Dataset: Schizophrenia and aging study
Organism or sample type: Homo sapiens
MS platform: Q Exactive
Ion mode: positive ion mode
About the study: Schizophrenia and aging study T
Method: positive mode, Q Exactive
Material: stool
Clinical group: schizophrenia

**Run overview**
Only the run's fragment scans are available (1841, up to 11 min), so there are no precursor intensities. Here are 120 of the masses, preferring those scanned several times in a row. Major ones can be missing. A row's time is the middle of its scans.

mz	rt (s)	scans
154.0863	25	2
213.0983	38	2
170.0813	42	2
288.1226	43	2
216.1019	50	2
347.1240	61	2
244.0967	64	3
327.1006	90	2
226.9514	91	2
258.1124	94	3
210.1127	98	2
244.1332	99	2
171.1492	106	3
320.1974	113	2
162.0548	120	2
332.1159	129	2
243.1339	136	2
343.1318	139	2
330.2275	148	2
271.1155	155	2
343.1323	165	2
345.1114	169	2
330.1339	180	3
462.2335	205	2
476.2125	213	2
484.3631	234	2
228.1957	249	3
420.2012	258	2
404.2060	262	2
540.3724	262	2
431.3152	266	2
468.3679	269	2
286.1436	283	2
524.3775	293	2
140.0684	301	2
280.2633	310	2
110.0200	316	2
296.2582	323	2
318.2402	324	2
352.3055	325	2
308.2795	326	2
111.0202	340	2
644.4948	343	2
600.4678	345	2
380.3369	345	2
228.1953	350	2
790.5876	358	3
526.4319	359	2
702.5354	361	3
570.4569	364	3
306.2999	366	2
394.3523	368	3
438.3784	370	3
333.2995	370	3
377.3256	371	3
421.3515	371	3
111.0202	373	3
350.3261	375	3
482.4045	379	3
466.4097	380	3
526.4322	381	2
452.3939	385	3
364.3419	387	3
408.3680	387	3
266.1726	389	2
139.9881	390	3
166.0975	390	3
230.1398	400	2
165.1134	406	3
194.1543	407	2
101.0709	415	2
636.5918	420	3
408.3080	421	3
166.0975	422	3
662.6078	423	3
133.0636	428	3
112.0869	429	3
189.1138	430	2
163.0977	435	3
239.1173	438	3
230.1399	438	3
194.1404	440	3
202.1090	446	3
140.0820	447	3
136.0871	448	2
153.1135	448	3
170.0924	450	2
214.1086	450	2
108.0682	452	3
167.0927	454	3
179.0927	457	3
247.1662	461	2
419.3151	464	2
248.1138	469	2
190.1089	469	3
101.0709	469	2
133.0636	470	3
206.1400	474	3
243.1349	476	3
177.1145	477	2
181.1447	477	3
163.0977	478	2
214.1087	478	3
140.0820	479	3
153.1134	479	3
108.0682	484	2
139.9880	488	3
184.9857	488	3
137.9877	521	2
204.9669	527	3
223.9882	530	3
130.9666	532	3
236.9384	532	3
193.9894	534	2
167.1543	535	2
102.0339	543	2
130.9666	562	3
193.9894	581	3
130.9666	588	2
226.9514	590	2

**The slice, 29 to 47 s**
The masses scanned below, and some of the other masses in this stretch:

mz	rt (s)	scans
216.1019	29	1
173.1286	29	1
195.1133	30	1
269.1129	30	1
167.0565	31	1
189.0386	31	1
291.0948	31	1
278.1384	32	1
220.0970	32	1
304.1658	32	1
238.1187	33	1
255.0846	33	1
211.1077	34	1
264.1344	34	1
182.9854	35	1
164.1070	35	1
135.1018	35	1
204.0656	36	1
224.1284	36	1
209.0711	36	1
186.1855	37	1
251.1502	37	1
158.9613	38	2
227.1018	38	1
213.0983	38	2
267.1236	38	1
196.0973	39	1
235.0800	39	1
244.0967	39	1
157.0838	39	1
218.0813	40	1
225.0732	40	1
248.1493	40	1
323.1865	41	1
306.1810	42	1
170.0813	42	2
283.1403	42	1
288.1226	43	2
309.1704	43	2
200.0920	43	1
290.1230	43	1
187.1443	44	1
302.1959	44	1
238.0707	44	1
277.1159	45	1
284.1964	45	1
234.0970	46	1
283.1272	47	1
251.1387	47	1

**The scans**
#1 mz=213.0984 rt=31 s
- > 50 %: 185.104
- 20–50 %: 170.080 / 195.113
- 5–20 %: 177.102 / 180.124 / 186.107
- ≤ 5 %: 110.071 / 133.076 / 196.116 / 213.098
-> C8H13N4O3+; most likely C8H12N4O3 as [M+H]+. No structure assigned. (p = 0.94). Class: Diazines.
Candidates for C8H12N4O3 [M+H]+, with the chance of each:
CN(C=O)c1c(N)n(C)c(=O)n(C)c1=O (0.42)
COc1nc(N)nc(OC)c1N(C)C=O (in silico) (0.03)
none of these (0.55)
Peaks:
110.071 C5H8N3+ loss of C3H5NO3
170.080 C6H10N4O2+•
185.104 C7H13N4O2+ loss of CO
213.098 precursor

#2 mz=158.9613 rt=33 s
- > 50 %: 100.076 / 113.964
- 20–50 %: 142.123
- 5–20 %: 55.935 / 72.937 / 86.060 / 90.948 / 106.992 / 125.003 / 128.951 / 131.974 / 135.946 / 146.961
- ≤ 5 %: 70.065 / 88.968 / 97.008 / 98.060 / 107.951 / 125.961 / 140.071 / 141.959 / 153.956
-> Likely salt cluster ion. (p = 0.80)

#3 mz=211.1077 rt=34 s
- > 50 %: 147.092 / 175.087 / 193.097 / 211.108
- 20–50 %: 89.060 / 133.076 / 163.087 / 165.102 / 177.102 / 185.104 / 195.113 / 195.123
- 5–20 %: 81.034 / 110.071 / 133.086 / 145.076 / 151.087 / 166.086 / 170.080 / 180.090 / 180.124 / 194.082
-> C10H15N2O3+; most likely C10H14N2O3 as [M+H]+. No structure assigned. (p = 0.81).
Peaks:
81.034 C5H5O+ loss of C5H10N2O2
89.060 C4H9O2+ loss of C6H6N2O
133.076 C8H9N2+ loss of C2H6O3
133.086 C6H13O3+ loss of C4H2N2
145.076 C9H9N2+
147.092 C9H11N2+ loss of CH2O2 + H2O
151.087 C8H11N2O+ loss of C2H4O2
163.087 C9H11N2O+ loss of CH4O2
165.102 C9H13N2O+ loss of CH2O2
166.086 C9H12NO2+ loss of CH3NO
175.087 C10H11N2O+ loss of 2 H2O
180.090 C9H12N2O2+•
193.097 C10H13N2O2+ loss of H2O
194.082 C10H12NO3+ loss of NH3
211.108 precursor

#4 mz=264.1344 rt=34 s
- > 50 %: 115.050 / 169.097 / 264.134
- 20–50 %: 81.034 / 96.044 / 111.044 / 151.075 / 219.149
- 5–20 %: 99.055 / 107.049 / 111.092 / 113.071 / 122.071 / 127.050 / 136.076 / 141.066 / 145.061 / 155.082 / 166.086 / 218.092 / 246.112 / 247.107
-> Ion formula probably C13H18N3O3+. (p = 0.66).
Peaks:
81.034 C5H5O+ loss of C8H13N3O2
96.044 C5H6NO+ loss of C8H12N2O2
99.055 C4H7N2O+ loss of C9H11NO2
107.049 C7H7O+ loss of C6H11N3O2
111.044 C6H7O2+ loss of C7H11N3O
111.092 C6H11N2+ loss of C7H7NO3
113.071 C5H9N2O+ loss of C8H9NO2
115.050 C4H7N2O2+ loss of C9H11NO
122.071 C6H8N3+ loss of C7H10O3
127.050 C5H7N2O2+ loss of C8H11NO
136.076 C8H10NO+ loss of C5H8N2O2
141.066 C6H9N2O2+ loss of C7H9NO
145.061 C5H9N2O3+ loss of C8H9N
151.075 C9H11O2+ loss of C4H7N3O
155.082 C7H11N2O2+ loss of C6H7NO
166.086 C9H12NO2+ loss of C4H6N2O
169.097 C8H13N2O2+ loss of C5H5NO
218.092 C11H12N3O2+ loss of C2H6O
247.107 C13H15N2O3+ loss of NH3
264.134 precursor

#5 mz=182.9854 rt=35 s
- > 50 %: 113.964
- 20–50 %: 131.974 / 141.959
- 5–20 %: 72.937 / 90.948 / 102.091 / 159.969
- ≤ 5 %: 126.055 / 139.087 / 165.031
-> Likely inorganic or metal-containing ion. (p = 0.80)

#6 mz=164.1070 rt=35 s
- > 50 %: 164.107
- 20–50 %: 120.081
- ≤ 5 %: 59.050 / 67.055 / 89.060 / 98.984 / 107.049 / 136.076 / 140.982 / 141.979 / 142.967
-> Composition C10H14NO+; not identified further. (p = 1.00).
Candidates for C10H15NO2 [M+H-H2O]+, with the chance of each:
N-Phenyldiethanolamine, OCCN(CCO)c1ccccc1 (0.18)
none of these (0.82)
Peaks:
59.050 C3H7O+ loss of C7H7N
67.055 C5H7+ loss of C5H7NO
120.081 C8H10N+ loss of C2H4O
164.107 precursor

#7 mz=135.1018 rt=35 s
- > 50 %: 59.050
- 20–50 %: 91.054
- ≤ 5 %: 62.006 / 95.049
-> C6H15O3+; most likely C6H14O3 as [M+H]+. No structure assigned. (p = 0.97). Class: Organooxygen compounds.
Candidates for C6H14O3 [M+H]+, with the chance of each:
Diglyme, COCCOCCOC (0.44)
poly(propylene glycol) macromolecule, CC(O)COC(C)CO (0.04)
none of these (0.52)
Peaks:
59.050 C3H7O+ loss of C3H8O2

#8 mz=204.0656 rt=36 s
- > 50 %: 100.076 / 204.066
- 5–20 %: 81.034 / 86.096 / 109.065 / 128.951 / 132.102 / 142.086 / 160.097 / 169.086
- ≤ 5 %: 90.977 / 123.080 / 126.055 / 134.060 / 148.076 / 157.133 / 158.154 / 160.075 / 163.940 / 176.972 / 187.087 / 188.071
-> Ion formula probably C11H10NO3+. This spectrum alone may not be enough to confirm it.

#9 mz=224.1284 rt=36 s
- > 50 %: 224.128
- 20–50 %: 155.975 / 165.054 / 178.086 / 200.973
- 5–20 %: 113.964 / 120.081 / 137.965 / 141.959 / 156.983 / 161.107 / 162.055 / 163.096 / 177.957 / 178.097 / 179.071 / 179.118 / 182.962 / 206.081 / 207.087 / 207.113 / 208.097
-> Composition C12H18NO3+; not identified further. This scan alone may not settle the call.

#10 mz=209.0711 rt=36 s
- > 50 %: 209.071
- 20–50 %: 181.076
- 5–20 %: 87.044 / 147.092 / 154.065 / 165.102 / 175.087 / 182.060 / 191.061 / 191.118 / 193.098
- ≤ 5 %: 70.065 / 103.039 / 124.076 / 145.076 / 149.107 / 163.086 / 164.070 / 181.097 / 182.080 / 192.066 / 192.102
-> C13H9N2O+; most likely C13H8N2O as [M+H]+. No structure assigned.

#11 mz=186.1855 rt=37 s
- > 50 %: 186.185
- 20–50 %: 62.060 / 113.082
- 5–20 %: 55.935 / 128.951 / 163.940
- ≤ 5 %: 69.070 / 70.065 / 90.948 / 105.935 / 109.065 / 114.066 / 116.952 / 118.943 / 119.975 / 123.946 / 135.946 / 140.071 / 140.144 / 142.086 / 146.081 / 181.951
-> Fragments with one fitting formula: 140.144 C9H18N+, 70.065 C4H8N+, 69.070 C5H9+, 62.060 C2H8NO+. Formula: undetermined. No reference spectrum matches.

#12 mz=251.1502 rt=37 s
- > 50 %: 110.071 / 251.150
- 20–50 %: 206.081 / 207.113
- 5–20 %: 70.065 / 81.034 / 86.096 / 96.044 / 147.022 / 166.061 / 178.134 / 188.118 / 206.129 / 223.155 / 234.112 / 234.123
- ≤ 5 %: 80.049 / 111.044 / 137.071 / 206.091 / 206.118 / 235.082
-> Ion formula probably C12H19N4O2+. (p = 0.83). Class: Carboxylic acids and derivatives.
Peaks:
70.065 C4H8N+ loss of C8H11N3O2
80.049 C5H6N+ loss of C7H13N3O2
81.034 C5H5O+ loss of C7H14N4O
86.096 C5H12N+ loss of C7H7N3O2
96.044 C5H6NO+ loss of C7H13N3O
110.071 C5H8N3+ loss of C7H11NO2
111.044 C6H7O2+ loss of C6H12N4
137.071 C7H9N2O+ loss of C5H10N2O
166.061 C7H8N3O2+ loss of C5H11N
178.134 C10H16N3+ loss of C2H3NO2
188.118 C11H14N3+ loss of CH5NO2
206.129 C11H16N3O+ loss of CH3NO
207.113 C11H15N2O2+ loss of CH4N2
223.155 C11H19N4O+ loss of CO
234.123 C12H16N3O2+ loss of NH3
251.150 precursor

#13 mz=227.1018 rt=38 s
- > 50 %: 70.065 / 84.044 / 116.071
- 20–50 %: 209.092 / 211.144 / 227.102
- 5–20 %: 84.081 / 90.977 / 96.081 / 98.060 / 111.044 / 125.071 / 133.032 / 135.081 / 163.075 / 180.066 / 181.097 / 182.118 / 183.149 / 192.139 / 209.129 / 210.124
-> C10H15N2O4+; most likely C10H14N2O4 as [M+H]+. No structure assigned. (p = 0.81). Class: Carboxylic acids and derivatives.
Candidates for C10H14N2O4 [M+H]+, with the chance of each:
PyroGlu-Pro, O=C1CCC(C(=O)N2CCCC2C(=O)O)N1 (0.19)
O=C(O)C1CCC(=O)N1C(=O)C1CCCN1 (0.06)
none of these (0.75)
Peaks:
70.065 C4H8N+ loss of C6H7NO4
84.044 C4H6NO+ loss of C6H9NO3
84.081 C5H10N+ loss of C5H5NO4
96.081 C6H10N+ loss of C4H5NO4
98.060 C5H8NO+ loss of C5H7NO3
111.044 C6H7O2+ loss of C4H8N2O2
116.071 C5H10NO2+ loss of C5H5NO2
125.071 C6H9N2O+ loss of C4H6O3
135.081 C9H11O+ loss of CH4N2O3
180.066 C9H10NO3+ loss of CH5NO
181.097 C9H13N2O2+ loss of CH2O2
209.092 C10H13N2O3+ loss of H2O
227.102 precursor

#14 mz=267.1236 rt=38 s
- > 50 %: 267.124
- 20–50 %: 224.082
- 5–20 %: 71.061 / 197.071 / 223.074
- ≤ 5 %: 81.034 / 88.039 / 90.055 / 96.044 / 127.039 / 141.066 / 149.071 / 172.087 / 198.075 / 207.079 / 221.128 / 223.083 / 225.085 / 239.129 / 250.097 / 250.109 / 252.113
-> Ion formula probably C15H15N4O+. (p = 0.53).
Peaks:
71.061 C3H7N2+ loss of C12H8N2O
81.034 C5H5O+ loss of C10H10N4
96.044 C5H6NO+ loss of C10H9N3
149.071 C8H9N2O+ loss of C7H6N2
172.087 C10H10N3+ loss of C5H5NO
197.071 C12H9N2O+ loss of C3H6N2
223.074 C13H9N3O+•
224.082 C13H10N3O+ loss of C2H5N
250.097 C15H12N3O+ loss of NH3
267.124 precursor

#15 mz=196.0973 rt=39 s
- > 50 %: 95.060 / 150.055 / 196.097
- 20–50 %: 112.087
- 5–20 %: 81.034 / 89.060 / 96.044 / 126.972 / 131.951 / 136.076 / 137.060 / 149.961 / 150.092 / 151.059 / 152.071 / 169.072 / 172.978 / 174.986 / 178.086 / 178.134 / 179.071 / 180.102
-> C10H14NO3+; most likely C10H13NO3 as [M+H]+. No structure assigned. (p = 0.83).
Peaks:
81.034 C5H5O+ loss of C5H9NO2
89.060 C4H9O2+ loss of C6H5NO
96.044 C5H6NO+ loss of C5H8O2
136.076 C8H10NO+ loss of C2H4O2
137.060 C8H9O2+ loss of C2H5NO
150.055 C8H8NO2+ loss of C2H6O
150.092 C9H12NO+ loss of CH2O2
152.071 C8H10NO2+ loss of C2H4O
178.086 C10H12NO2+ loss of H2O
179.071 C10H11O3+ loss of NH3
196.097 precursor

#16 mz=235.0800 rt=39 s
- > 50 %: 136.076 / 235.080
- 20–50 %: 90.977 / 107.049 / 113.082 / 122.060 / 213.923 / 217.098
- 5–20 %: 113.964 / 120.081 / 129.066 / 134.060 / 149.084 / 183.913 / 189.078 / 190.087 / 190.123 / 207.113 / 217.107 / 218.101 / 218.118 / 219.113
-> Elutes with scan 1, and the two masses fit one molecule, C8H12N4O3, as [M+H]+ there and [M+Na]+ here. The ion is then C8H12N4NaO3+.

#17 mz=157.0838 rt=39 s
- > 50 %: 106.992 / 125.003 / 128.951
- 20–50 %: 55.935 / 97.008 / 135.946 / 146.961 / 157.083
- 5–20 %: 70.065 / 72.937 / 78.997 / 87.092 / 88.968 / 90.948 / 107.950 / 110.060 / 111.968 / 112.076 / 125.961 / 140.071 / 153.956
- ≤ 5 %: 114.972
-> Elutes with scan 7, and the two masses fit one molecule, C6H14O3, as [M+H]+ there and [M+Na]+ here. That would make the ion C6H14NaO3+.

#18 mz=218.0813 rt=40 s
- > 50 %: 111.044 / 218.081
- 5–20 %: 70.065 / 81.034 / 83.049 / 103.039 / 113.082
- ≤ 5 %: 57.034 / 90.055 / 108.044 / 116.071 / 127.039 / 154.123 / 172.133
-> Ion formula probably C12H12NO3+. (p = 0.57).
Peaks:
57.034 C3H5O+ loss of C9H7NO2
70.065 C4H8N+ loss of C8H4O3
81.034 C5H5O+ loss of C7H7NO2
83.049 C5H7O+ loss of C7H5NO2
103.039 C4H7O3+ loss of C8H5N
111.044 C6H7O2+ loss of C6H5NO
127.039 C6H7O3+ loss of C6H5N
218.081 precursor

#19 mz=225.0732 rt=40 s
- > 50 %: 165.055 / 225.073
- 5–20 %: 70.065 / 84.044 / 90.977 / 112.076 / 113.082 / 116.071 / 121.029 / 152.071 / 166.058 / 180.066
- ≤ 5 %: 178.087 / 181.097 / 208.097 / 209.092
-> Ion formula probably C9H14NaO5+. This ion alone may not settle the call. (p = 0.84).
Peaks:
121.029 C7H5O2+
165.055 C9H9O3+
225.073 precursor

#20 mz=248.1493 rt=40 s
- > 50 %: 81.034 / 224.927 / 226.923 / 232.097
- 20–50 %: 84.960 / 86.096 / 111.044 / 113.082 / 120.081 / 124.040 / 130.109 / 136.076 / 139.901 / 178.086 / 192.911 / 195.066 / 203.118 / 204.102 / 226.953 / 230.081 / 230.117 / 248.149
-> Composition C11H22NO5+; not identified further. This scan alone may not settle the call.

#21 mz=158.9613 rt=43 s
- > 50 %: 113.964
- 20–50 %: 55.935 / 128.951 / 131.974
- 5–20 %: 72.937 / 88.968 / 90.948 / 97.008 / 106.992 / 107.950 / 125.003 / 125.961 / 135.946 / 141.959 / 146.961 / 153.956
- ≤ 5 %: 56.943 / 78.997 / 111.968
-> Likely inorganic or metal-containing ion. (p = 0.80)

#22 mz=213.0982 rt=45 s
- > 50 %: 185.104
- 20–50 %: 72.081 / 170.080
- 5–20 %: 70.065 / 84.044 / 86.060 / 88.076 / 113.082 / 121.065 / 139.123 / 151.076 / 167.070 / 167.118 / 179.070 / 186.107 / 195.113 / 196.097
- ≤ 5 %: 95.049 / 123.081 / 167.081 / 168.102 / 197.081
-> Ion formula probably C8H13N4O3+. (p = 0.57).
Peaks:
70.065 C4H8N+ loss of C4H5N3O3
72.081 C4H10N+ loss of C4H3N3O3
84.044 C4H6NO+ loss of C4H7N3O2
86.060 C4H8NO+ loss of C4H5N3O2
88.076 C4H10NO+ loss of C4H3N3O2
95.049 C6H7O+ loss of C2H6N4O2
113.082 C4H9N4+ loss of C4H4O3
170.080 C6H10N4O2+•
185.104 C7H13N4O2+ loss of CO

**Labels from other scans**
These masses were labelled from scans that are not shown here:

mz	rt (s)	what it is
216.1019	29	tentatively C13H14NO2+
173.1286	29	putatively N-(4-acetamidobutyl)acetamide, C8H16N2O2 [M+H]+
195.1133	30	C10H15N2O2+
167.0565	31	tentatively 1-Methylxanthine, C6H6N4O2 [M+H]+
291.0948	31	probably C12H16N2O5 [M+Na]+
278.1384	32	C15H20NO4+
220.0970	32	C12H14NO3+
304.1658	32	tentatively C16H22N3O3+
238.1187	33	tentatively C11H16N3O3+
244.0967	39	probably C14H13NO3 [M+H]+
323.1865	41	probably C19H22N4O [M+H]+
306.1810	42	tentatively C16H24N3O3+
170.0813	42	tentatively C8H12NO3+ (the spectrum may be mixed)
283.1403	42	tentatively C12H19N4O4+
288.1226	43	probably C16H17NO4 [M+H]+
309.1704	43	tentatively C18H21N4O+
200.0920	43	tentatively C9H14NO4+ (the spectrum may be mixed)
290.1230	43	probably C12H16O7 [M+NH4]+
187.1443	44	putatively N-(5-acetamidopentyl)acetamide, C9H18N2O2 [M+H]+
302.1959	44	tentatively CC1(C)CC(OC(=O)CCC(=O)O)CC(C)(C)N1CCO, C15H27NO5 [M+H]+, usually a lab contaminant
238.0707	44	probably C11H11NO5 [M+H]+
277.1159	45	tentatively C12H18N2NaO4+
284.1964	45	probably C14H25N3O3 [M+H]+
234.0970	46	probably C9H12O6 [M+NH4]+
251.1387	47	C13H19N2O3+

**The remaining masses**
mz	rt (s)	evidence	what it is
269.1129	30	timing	probably [M+H]+ of the molecule that gives 291.0948 (C12H16N2O5)
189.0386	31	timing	probably [M+Na]+ of the molecule that gives 167.0565 (tentatively 1-Methylxanthine)
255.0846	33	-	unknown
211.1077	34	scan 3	probably C10H14N2O3 [M+H]+
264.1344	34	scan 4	tentatively C13H18N3O3+
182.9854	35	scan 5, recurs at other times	probably an inorganic or metal-containing ion (perhaps background, or a peak's tail)
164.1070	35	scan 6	C10H14NO+
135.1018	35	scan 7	probably C6H14O3 [M+H]+
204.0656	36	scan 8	tentatively C11H10NO3+
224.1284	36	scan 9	probably C12H18NO3+
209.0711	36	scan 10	probably C13H8N2O [M+H]+
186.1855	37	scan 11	unknown
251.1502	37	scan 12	tentatively C12H19N4O2+
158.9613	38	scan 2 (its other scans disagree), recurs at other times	probably a salt cluster ion (perhaps background, or a peak's tail)
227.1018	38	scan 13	probably C10H14N2O4 [M+H]+
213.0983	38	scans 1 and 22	probably C8H12N4O3 [M+H]+
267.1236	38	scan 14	tentatively C15H15N4O+
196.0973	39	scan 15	probably C10H13NO3 [M+H]+
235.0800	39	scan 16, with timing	probably [M+Na]+ of the molecule that gives 213.0983 (C8H12N4O3)
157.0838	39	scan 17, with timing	probably [M+Na]+ of the molecule that gives 135.1018 (C6H14O3)
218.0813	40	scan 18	tentatively C12H12NO3+
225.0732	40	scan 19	tentatively C9H14NaO5+
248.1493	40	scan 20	probably C11H22NO5+
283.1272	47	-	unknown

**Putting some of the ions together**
- At 31 s, 2 masses probably come from one molecule, tentatively 1-Methylxanthine (C6H6N4O2): 167.0565 [M+H]+ and 189.0386 [M+Na]+.
- At 31 s, 2 masses probably come from one molecule, C12H16N2O5: 291.0948 [M+Na]+ and 269.1129 [M+H]+.
- At 35 s, 2 masses probably come from one molecule, C6H14O3: 135.1018 [M+H]+ and 157.0838 [M+Na]+.
- At 38 s, 2 masses probably come from one molecule, C8H12N4O3: 213.0983 [M+H]+ and 235.0800 [M+Na]+.